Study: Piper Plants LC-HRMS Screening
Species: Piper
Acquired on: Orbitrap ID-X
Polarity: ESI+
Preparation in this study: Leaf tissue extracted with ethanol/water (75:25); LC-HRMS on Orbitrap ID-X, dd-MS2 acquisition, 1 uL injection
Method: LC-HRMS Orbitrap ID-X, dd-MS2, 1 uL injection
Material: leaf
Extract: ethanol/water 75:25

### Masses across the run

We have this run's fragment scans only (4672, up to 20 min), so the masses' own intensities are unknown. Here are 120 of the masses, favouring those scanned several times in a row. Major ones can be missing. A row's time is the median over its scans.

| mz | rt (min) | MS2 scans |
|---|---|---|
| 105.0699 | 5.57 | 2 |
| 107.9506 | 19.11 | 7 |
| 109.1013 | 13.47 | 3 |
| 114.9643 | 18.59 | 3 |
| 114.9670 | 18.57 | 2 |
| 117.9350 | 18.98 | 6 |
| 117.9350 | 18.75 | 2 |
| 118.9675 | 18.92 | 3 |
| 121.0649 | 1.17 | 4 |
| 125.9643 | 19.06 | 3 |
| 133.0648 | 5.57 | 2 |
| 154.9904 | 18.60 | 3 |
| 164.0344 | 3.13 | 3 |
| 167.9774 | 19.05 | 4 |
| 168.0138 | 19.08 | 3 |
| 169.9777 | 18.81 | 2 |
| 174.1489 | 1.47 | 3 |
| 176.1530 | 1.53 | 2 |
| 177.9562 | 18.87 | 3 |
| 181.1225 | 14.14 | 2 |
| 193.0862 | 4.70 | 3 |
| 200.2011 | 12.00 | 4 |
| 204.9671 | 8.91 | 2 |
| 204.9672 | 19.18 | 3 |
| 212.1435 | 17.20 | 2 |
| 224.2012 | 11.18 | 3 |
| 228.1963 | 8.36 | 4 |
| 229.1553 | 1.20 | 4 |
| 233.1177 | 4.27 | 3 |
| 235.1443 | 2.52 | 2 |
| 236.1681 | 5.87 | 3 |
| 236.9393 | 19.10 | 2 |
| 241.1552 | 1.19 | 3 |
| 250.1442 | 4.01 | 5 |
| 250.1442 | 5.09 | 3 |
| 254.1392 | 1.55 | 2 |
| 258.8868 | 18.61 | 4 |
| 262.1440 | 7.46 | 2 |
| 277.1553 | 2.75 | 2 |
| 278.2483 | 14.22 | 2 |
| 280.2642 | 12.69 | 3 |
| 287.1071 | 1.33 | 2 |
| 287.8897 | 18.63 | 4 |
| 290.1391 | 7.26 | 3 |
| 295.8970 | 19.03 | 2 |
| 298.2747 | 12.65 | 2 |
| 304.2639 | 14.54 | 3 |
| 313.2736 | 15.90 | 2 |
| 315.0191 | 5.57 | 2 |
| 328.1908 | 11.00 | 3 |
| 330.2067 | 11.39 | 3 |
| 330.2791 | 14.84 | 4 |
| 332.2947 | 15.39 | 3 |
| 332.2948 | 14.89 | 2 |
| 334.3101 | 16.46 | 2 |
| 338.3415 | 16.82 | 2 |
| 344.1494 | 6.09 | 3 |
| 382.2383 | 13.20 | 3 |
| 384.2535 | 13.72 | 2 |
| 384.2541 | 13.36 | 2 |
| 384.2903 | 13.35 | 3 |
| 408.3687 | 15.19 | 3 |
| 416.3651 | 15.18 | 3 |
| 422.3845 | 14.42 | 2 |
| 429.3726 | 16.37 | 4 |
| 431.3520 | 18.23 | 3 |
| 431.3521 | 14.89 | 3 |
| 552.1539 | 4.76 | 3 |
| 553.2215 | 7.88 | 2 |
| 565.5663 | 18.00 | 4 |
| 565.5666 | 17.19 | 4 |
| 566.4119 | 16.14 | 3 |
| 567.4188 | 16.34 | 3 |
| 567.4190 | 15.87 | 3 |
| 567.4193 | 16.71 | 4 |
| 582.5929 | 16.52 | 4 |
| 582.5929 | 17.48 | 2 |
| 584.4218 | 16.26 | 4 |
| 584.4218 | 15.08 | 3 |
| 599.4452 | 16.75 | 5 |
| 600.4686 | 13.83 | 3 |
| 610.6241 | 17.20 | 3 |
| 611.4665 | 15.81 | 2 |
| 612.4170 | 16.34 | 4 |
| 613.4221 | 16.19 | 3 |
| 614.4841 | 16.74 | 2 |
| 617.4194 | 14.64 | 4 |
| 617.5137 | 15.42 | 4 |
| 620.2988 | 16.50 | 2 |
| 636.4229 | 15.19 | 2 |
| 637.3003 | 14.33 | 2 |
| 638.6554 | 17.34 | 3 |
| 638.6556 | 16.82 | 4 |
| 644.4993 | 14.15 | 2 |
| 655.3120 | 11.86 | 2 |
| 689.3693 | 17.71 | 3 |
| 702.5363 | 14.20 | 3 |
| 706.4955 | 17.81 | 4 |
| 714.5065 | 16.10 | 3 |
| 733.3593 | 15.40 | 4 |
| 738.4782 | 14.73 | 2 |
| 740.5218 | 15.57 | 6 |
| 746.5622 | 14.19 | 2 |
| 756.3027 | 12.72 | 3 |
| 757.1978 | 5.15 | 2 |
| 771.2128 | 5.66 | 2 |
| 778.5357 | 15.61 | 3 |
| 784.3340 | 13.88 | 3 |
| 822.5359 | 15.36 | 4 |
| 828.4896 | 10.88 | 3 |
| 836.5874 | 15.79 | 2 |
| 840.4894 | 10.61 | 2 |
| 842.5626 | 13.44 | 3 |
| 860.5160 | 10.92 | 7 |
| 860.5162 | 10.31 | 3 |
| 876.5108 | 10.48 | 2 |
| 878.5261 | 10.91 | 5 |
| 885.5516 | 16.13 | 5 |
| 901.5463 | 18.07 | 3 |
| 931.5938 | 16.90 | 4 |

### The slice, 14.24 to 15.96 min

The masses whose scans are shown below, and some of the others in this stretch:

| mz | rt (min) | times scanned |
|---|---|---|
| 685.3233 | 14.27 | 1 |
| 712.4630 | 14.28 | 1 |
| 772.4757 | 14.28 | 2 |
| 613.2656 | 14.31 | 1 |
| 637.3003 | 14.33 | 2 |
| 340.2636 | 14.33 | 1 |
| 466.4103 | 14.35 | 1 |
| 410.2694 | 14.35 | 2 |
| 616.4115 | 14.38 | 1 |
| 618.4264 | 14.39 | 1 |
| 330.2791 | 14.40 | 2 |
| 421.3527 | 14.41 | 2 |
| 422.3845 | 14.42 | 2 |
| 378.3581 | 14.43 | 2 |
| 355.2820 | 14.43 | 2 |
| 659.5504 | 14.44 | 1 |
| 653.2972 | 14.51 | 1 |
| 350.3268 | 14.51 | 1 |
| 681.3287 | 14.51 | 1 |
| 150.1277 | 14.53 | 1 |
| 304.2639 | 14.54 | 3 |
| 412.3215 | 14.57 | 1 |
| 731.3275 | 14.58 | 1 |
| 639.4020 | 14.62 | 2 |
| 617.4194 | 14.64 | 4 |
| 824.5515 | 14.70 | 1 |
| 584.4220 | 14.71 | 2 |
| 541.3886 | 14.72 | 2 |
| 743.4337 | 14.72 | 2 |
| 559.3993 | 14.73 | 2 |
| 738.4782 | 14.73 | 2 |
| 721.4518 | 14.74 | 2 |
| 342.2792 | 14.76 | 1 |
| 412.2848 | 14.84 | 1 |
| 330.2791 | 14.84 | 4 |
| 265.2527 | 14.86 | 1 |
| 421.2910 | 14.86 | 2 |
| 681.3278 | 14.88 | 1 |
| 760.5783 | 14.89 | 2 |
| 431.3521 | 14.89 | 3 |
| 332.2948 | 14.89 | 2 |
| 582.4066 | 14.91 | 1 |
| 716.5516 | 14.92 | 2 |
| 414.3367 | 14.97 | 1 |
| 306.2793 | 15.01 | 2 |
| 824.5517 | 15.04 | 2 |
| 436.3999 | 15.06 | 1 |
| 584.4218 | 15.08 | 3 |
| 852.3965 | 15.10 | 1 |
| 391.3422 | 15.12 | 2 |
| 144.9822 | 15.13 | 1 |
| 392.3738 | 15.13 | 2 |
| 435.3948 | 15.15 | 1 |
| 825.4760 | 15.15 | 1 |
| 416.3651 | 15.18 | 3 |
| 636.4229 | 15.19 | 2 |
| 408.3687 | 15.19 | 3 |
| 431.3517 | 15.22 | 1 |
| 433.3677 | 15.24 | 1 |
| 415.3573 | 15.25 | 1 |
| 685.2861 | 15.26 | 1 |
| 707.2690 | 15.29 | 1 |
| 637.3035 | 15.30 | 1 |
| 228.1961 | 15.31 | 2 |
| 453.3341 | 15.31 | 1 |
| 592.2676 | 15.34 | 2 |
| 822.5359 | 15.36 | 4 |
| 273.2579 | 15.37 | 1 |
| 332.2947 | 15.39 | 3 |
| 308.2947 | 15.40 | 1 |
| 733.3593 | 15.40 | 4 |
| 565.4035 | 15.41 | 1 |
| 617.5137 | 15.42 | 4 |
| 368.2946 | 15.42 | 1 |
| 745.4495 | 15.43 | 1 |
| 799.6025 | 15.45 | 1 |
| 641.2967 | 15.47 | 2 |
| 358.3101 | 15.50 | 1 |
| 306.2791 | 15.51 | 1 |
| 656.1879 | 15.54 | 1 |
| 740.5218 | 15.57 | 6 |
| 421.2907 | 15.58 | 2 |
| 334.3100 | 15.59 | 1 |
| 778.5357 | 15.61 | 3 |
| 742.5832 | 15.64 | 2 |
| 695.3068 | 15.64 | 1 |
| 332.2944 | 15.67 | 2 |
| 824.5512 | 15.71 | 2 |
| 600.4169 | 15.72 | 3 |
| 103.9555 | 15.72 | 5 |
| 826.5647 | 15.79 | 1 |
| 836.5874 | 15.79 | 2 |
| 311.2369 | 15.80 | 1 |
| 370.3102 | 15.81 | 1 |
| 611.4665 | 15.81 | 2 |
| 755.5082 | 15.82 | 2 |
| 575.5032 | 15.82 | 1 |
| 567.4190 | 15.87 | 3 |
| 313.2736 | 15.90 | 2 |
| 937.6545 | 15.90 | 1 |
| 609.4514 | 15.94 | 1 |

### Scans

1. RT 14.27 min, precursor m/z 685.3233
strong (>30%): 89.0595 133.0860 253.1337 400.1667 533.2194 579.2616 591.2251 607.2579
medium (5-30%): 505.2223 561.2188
Fragments with one fitting formula: 133.0860 C6H13O3+, 89.0595 C4H9O2+.

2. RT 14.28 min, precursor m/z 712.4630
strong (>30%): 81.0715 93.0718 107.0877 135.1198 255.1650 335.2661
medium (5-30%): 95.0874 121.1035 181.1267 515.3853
Ion formula probably C38H66NO11+. Some main peaks are unassigned, so the spectrum may be mixed.

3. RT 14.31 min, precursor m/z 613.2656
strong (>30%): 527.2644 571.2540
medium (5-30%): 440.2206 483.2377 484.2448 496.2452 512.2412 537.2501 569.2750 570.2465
Neutral losses: C2H2O to 571.2540, CO2 to 569.2750, C3H2O3 to 527.2644.

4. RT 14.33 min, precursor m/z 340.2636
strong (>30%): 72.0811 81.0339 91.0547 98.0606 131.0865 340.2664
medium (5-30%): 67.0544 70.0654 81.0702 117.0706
Fragments with one fitting formula: 91.0547 C7H7+, 81.0702 C6H9+, 81.0339 C5H5O+, 72.0811 C4H10N+, 70.0654 C4H8N+, 67.0544 C5H7+.

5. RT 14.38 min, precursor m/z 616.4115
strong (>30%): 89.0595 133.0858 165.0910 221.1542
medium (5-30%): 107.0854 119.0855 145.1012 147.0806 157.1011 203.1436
Fragments with one fitting formula: 165.0910 C10H13O2+, 157.1011 C12H13+, 145.1012 C11H13+, 133.0858 C6H13O3+, 119.0855 C9H11+, 107.0854 C8H11+, 89.0595 C4H9O2+.

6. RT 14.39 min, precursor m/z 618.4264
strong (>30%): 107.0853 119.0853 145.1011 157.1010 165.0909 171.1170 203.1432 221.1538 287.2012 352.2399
Ion formula probably C40H57O5+. What was isolated is the M+1 isotope of that ion.

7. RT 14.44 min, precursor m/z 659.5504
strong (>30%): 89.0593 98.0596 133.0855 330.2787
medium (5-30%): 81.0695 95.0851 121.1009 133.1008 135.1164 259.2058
Ion formula probably C44H71N2O2+. Another ion of the same compound would help confirm this.
Peaks: 330.2787 C22H36NO+ | 259.2058 C18H27O+ | 135.1164 C10H15+ | 133.1008 C10H13+ | 121.1009 C9H13+ | 98.0596 C5H8NO+ | 95.0851 C7H11+ | 81.0695 C6H9+

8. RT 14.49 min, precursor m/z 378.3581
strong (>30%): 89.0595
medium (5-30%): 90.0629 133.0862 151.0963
Ion C21H48NO4+, likely [M+NH4]+ of C21H44O4; structure open.
Peaks: 151.0963 C6H15O4+
Ranked candidates for C21H44O4 [M+NH4]+: 2-[2-(2-pentadecoxyethoxy)ethoxy]ethanol, CCCCCCCCCCCCCCCOCCOCCOCCO: 48% | something else: 52%

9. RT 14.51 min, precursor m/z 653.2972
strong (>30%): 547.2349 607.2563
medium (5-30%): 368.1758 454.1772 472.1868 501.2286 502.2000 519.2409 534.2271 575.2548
Ion formula probably C37H41N4O7+.
Peaks: 575.2548 C36H35N2O5+ (CH6N2O2 lost) | 534.2271 C34H32NO5+ | 502.2000 C33H28NO4+ | 501.2286 C32H29N4O2+ | 472.1868 C27H26N3O5+ | 368.1758 C24H22N3O+

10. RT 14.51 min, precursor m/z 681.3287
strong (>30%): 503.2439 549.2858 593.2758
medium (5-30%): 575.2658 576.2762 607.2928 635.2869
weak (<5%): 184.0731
Neutral losses: C5H8O4 to 549.2858. Candidate ion formulas, none certain: C29H54NaO16+ 0.15; C33H54NaO11S+ 0.09.

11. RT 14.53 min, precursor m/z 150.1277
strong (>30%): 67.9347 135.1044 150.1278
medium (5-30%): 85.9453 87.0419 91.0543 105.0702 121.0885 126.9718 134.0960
Composition C10H16N+; not identified further.
Peaks: 150.1278 C10H16N+ precursor | 135.1044 C9H13N+• | 134.0960 C9H12N+ (CH4 lost) | 121.0885 C8H11N+• | 105.0702 C8H9+ (C2H7N lost) | 91.0543 C7H7+ (C3H9N lost)

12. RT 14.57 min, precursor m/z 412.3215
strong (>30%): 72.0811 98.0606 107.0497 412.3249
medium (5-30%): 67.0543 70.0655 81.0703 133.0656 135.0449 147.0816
Fragments with one fitting formula: 81.0703 C6H9+, 72.0811 C4H10N+, 70.0655 C4H8N+, 67.0543 C5H7+.

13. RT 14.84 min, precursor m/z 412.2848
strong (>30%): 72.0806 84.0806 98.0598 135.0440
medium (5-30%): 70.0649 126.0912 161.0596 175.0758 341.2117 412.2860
Composition C26H38NO3+; not identified further.
Peaks: 412.2860 C26H38NO3+ precursor | 341.2117 C22H29O3+ (C4H9N lost) | 175.0758 C11H11O2+ | 161.0596 C10H9O2+ | 135.0440 C8H7O2+ | 126.0912 C7H12NO+ | 98.0598 C5H8NO+ | 84.0806 C5H10N+ | 72.0806 C4H10N+ | 70.0649 C4H8N+

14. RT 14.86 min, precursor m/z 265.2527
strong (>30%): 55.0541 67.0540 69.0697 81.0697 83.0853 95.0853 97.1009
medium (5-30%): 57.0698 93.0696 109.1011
FA 18:1, C18H34O2, [M+H-H2O]+ (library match). Double-bond position and branching are not determined.
Peaks: 109.1011 C8H13+ | 97.1009 C7H13+ | 95.0853 C7H11+ | 93.0696 C7H9+ | 83.0853 C6H11+ | 81.0697 C6H9+ | 69.0697 C5H9+ | 67.0540 C5H7+ | 57.0698 C4H9+ | 55.0541 C4H7+

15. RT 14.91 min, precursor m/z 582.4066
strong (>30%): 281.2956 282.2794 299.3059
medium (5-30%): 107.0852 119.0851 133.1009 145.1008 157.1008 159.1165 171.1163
Fragments with one fitting formula: 171.1163 C13H15+, 159.1165 C12H15+, 157.1008 C12H13+, 145.1008 C11H13+, 133.1009 C10H13+, 119.0851 C9H11+, 107.0852 C8H11+.

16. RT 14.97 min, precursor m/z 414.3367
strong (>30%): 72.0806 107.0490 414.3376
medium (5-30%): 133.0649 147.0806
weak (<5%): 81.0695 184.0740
Ion formula probably C27H44NO2+.
Peaks: 414.3376 C27H44NO2+ precursor | 147.0806 C10H11O+ | 133.0649 C9H9O+ | 107.0490 C7H7O+ | 81.0695 C6H9+ | 72.0806 C4H10N+

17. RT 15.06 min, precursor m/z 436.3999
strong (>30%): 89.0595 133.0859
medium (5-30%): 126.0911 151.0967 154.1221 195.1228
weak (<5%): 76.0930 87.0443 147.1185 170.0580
Ion C24H54NO5+, likely [M+NH4]+ of C24H50O5; structure open.
Peaks: 195.1228 C8H19O5+ | 154.1221 C9H16NO+ | 151.0967 C6H15O4+ | 87.0443 C4H7O2+
Ranked candidates for C24H50O5 [M+NH4]+: 2-[2-[2-(2-hexadecoxyethoxy)ethoxy]ethoxy]ethanol, CCCCCCCCCCCCCCCCOCCOCCOCCOCCO: 51% | something else: 49%

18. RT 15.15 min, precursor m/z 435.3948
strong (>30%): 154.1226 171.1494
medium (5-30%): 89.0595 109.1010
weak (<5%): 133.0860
Composition C27H51N2O2+; not identified further.
Peaks: 171.1494 C9H19N2O+ | 154.1226 C9H16NO+ | 109.1010 C8H13+

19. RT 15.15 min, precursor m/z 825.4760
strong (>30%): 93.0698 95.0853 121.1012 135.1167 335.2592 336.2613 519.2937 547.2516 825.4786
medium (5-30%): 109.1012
Fragments with one fitting formula: 135.1167 C10H15+, 121.1012 C9H13+, 109.1012 C8H13+, 95.0853 C7H11+, 93.0698 C7H9+.

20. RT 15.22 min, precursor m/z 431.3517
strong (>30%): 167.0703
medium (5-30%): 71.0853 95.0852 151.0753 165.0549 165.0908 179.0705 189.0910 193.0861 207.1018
Ion C28H47O3+, likely [M+H]+ of C28H46O3; structure open.
Peaks: 207.1018 C12H15O3+ | 193.0861 C11H13O3+ | 189.0910 C12H13O2+ | 179.0705 C10H11O3+ | 167.0703 C9H11O3+ | 165.0908 C10H13O2+ | 165.0549 C9H9O3+ | 151.0753 C9H11O2+ | 95.0852 C7H11+ | 71.0853 C5H11+
Ranked candidates for C28H46O3 [M+H]+: CC(=CCC1=C(O)C(C)=C(C)C(=O)C1=O)CCCC(C)CCCC(C)CCCC(C)C: 25% | CC1=C(C)C2=C(CCC(C)(CCCC(C)CCCC(C)CCCC(C)C)O2)C(=O)C1=O: 19% | 2-hexadecyl-2,7,8-trimethyl-3,4-dihydrochromene-5,6-dione, CCCCCCCCCCCCCCCCC1(C)CCC2=C(O1)C(C)=C(C)C(=O)C2=O: 3% | something else: 53%

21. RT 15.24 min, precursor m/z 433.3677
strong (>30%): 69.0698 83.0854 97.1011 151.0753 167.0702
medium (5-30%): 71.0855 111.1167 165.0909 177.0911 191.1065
Composition C28H49O3+; not identified further. Likely class: Prenol lipids.
Peaks: 191.1065 C12H15O2+ | 177.0911 C11H13O2+ | 167.0702 C9H11O3+ | 165.0909 C10H13O2+ | 151.0753 C9H11O2+ | 111.1167 C8H15+ | 97.1011 C7H13+ | 83.0854 C6H11+ | 71.0855 C5H11+ | 69.0698 C5H9+

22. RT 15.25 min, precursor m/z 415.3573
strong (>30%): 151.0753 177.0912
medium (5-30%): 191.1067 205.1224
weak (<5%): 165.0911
Ion formula probably C28H47O2+.
Peaks: 205.1224 C13H17O2+ | 191.1067 C12H15O2+ | 177.0912 C11H13O2+ | 165.0911 C10H13O2+ | 151.0753 C9H11O2+

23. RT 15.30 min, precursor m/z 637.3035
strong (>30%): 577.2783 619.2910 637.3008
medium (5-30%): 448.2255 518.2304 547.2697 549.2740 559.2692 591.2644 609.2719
Ion formula probably C37H41N4O6+. Likely class: Tetrapyrroles and derivatives.
Peaks: 637.3008 C37H41N4O6+ precursor | 619.2910 C37H39N4O5+ (H2O lost) | 609.2719 C35H37N4O6+ (C2H4 lost) | 577.2783 C35H37N4O4+ (C2H4O2 lost) | 559.2692 C35H35N4O3+ (C2H6O3 lost) | 547.2697 C34H35N4O3+ (C3H6O3 lost)

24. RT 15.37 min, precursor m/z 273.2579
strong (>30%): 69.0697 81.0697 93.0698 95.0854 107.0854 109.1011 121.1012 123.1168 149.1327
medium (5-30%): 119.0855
Composition C20H33+; not identified further.
Peaks: 149.1327 C11H17+ | 123.1168 C9H15+ | 121.1012 C9H13+ | 119.0855 C9H11+ | 109.1011 C8H13+ | 107.0854 C8H11+ | 95.0854 C7H11+ | 93.0698 C7H9+ | 81.0697 C6H9+ | 69.0697 C5H9+

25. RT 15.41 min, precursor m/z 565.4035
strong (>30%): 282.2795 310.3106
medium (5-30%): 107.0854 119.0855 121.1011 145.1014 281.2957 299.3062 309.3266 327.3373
Fragments with one fitting formula: 145.1014 C11H13+, 121.1011 C9H13+, 119.0855 C9H11+, 107.0854 C8H11+. Candidate ion formulas, none certain: C32H57N2O4S+ 0.16.

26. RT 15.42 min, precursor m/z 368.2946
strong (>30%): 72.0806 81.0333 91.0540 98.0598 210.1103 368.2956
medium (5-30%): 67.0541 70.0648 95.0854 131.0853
Ion formula probably C25H38NO+.
Peaks: 368.2956 C25H38NO+ precursor | 131.0853 C10H11+ | 98.0598 C5H8NO+ | 95.0854 C7H11+ | 91.0540 C7H7+ | 81.0333 C5H5O+ | 72.0806 C4H10N+ | 70.0648 C4H8N+ | 67.0541 C5H7+

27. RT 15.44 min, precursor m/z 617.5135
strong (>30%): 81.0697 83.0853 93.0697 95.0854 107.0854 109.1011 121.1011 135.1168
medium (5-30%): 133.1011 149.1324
Ion formula probably C39H69O5+.
Peaks: 149.1324 C11H17+ | 135.1168 C10H15+ | 133.1011 C10H13+ | 121.1011 C9H13+ | 109.1011 C8H13+ | 107.0854 C8H11+ | 95.0854 C7H11+ | 93.0697 C7H9+ | 83.0853 C6H11+ | 81.0697 C6H9+

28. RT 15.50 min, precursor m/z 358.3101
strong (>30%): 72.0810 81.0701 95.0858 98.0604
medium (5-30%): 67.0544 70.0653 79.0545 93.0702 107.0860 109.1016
Likely the lipid FA 20:4 amide of pyrrolidine (C24H39NO, [M+H]+).
Peaks: 109.1016 C8H13+ | 107.0860 C8H11+ | 98.0604 C5H8NO+ | 95.0858 C7H11+ | 93.0702 C7H9+ | 81.0701 C6H9+ | 79.0545 C6H7+ | 72.0810 C4H10N+ | 70.0653 C4H8N+ | 67.0544 C5H7+

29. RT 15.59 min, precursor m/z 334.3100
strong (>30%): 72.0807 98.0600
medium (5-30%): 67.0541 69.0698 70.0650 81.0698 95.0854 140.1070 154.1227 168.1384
Composition C22H40NO+; not identified further.
Peaks: 168.1384 C10H18NO+ | 154.1227 C9H16NO+ | 140.1070 C8H14NO+ | 98.0600 C5H8NO+ | 95.0854 C7H11+ | 81.0698 C6H9+ | 72.0807 C4H10N+ | 70.0650 C4H8N+ | 69.0698 C5H9+ | 67.0541 C5H7+

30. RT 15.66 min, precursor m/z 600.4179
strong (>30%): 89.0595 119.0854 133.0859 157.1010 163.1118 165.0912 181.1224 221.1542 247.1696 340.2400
Fragments with one fitting formula: 165.0912 C10H13O2+, 163.1118 C11H15O+, 157.1010 C12H13+, 133.0859 C6H13O3+, 119.0854 C9H11+, 89.0595 C4H9O2+.

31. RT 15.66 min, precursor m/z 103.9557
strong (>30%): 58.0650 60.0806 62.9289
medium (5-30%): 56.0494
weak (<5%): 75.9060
No annotation.

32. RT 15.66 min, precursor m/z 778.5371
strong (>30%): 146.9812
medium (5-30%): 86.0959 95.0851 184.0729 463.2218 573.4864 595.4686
Ion C42H78NNaO8P+, likely [M+Na]+ of C42H78NO8P; structure open.
Peaks: 463.2218 C23H37NaO6P+ | 146.9812 C2H5NaO4P+ | 95.0851 C7H11+ | 86.0959 C5H12N+

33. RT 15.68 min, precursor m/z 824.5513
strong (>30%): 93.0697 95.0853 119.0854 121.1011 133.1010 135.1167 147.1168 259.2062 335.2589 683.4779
Fragments with one fitting formula: 147.1168 C11H15+, 135.1167 C10H15+, 133.1010 C10H13+, 121.1011 C9H13+, 119.0854 C9H11+, 95.0853 C7H11+, 93.0697 C7H9+.

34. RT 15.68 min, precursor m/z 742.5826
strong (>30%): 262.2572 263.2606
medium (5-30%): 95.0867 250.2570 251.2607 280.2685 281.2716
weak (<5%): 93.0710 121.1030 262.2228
Ion formula probably C42H80NO9+. A better scan would help confirm this. Some main peaks are unassigned, so the spectrum may be mixed.

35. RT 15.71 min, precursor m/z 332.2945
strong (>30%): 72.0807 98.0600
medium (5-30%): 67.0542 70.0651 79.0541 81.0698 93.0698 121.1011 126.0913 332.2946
Ion C22H38NO+, likely [M+H]+ of C22H37NO; structure open.
Peaks: 332.2946 C22H38NO+ precursor | 126.0913 C7H12NO+ | 121.1011 C9H13+ | 98.0600 C5H8NO+ | 93.0698 C7H9+ | 81.0698 C6H9+ | 79.0541 C6H7+ | 72.0807 C4H10N+ | 70.0651 C4H8N+ | 67.0542 C5H7+

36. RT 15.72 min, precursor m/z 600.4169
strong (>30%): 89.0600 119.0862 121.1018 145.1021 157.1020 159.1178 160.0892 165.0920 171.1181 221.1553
Fragments with one fitting formula: 89.0600 C4H9O2+.

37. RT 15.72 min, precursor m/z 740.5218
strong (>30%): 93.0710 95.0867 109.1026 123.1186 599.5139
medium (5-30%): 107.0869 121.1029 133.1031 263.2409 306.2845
Composition C41H75NO8P+; not identified further.

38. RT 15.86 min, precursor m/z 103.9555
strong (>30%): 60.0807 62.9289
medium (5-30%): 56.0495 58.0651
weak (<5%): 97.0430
Not annotated.

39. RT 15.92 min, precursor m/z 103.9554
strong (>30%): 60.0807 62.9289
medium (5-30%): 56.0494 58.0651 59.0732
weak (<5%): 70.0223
Unassigned.

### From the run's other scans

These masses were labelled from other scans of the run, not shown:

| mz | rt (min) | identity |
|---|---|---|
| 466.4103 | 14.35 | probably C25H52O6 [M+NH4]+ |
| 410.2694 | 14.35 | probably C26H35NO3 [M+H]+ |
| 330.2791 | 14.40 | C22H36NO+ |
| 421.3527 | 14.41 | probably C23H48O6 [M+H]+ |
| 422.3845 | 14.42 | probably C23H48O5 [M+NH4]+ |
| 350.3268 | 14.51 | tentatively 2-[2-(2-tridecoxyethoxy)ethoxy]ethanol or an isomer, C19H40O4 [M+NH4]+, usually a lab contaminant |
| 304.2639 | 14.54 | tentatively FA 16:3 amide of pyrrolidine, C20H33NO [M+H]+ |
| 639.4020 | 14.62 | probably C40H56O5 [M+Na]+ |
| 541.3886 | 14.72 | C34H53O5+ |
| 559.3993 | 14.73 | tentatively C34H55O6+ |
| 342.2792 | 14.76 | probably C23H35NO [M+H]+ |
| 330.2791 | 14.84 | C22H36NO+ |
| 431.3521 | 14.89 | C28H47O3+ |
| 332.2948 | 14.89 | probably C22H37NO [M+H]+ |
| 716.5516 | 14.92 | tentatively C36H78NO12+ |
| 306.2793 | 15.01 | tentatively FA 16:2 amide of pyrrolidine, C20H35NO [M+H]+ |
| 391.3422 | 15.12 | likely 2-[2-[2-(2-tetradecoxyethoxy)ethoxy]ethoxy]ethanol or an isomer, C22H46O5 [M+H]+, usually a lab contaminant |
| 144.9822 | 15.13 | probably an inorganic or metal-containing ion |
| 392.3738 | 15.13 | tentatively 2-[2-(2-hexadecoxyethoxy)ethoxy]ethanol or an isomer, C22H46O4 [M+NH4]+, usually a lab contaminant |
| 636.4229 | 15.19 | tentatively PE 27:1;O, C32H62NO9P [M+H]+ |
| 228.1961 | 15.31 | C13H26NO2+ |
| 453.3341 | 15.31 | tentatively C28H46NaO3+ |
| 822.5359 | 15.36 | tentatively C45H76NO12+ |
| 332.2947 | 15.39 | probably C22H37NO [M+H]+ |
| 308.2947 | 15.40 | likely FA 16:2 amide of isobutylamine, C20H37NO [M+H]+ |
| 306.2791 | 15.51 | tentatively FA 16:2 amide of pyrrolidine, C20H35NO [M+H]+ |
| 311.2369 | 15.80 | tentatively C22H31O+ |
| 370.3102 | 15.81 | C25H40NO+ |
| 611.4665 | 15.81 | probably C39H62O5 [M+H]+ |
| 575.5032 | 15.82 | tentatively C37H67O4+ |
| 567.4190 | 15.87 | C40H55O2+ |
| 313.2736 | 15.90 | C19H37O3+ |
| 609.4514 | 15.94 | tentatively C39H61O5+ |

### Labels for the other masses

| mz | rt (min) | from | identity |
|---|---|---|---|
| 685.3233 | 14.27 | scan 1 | unknown |
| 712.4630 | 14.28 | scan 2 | tentatively C38H66NO11+ (the spectrum may be mixed) |
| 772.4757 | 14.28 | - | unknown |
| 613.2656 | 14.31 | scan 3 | unknown |
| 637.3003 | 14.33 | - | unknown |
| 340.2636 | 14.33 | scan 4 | unknown |
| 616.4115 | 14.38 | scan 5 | unknown |
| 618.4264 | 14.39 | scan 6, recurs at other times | perhaps an isotope peak of C40H57O5+ (perhaps background, or a peak's tail) |
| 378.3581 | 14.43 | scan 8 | probably C21H44O4 [M+NH4]+ |
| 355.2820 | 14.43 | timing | probably [M+Na]+ of the molecule that gives 350.3268 (tentatively 2-[2-(2-tridecoxyethoxy)ethoxy]ethanol or an isomer), usually a lab contaminant |
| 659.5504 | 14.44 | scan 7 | tentatively C44H71N2O2+ |
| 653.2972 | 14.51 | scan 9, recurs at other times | tentatively C37H41N4O7+ (perhaps background, or a peak's tail) |
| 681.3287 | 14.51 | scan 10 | unknown |
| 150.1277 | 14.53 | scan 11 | C10H16N+ |
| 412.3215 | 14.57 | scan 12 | unknown |
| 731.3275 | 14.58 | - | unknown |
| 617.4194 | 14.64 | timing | probably [M+H]+ of the molecule that gives 639.4020 (C40H56O5) |
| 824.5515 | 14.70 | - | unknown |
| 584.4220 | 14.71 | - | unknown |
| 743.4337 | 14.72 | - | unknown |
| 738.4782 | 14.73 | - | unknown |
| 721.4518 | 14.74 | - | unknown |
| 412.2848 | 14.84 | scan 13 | C26H38NO3+ |
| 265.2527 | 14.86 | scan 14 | putatively FA 18:1, C18H34O2 [M+H-H2O]+ |
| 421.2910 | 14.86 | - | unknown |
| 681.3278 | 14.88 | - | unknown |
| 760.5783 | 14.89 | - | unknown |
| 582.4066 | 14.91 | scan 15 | unknown |
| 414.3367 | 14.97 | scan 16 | tentatively C27H44NO2+ |
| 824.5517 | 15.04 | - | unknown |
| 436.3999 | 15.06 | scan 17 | probably C24H50O5 [M+NH4]+ |
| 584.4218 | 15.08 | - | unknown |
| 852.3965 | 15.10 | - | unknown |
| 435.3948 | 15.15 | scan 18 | C27H51N2O2+ |
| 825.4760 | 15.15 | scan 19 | unknown |
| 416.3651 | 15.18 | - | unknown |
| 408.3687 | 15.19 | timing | probably [M+NH4]+ of the molecule that gives 391.3422 (C22H46O5), usually a lab contaminant |
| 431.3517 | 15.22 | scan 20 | probably C28H46O3 [M+H]+ |
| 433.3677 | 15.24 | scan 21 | C28H49O3+ |
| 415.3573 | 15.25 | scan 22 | tentatively C28H47O2+ |
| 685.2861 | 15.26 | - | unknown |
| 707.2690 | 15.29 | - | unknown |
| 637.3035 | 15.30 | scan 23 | tentatively C37H41N4O6+ |
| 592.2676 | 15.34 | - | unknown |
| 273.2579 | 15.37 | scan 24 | C20H33+ |
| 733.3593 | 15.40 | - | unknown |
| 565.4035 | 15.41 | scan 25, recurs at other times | unknown (perhaps background, or a peak's tail) |
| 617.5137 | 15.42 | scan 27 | tentatively C39H69O5+ |
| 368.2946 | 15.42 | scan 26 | tentatively C25H38NO+ |
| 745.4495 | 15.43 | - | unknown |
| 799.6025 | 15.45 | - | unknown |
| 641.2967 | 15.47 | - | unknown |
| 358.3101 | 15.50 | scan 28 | likely FA 20:4 amide of pyrrolidine, C24H39NO [M+H]+ |
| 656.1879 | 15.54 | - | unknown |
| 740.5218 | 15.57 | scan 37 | probably C41H75NO8P+ |
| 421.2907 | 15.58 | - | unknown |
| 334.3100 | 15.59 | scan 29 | C22H40NO+ |
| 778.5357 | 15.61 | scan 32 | probably C42H78NO8P [M+Na]+ |
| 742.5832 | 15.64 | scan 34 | tentatively C42H80NO9+ (the spectrum may be mixed) |
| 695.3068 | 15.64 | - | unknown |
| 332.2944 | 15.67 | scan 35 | probably C22H37NO [M+H]+ |
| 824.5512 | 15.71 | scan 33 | unknown |
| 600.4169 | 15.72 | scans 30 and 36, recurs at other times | unknown (perhaps background, or a peak's tail) |
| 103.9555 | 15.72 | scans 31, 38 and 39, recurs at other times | unknown (perhaps background, or a peak's tail) |
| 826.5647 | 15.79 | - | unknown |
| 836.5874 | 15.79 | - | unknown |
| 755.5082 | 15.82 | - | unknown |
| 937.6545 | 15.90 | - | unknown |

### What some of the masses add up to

- At 14.51 min, 2 masses probably come from one molecule, tentatively 2-[2-(2-tridecoxyethoxy)ethoxy]ethanol or an isomer (C19H40O4), usually a lab contaminant: 350.3268 [M+NH4]+ and 355.2820 [M+Na]+.
- At 14.62 min, 2 masses probably come from one molecule, C40H56O5: 639.4020 [M+Na]+ and 617.4194 [M+H]+.
- At 15.12 min, 2 masses probably come from one molecule, likely 2-[2-[2-(2-tetradecoxyethoxy)ethoxy]ethoxy]ethanol or an isomer (C22H46O5), usually a lab contaminant: 391.3422 [M+H]+ and 408.3687 [M+NH4]+.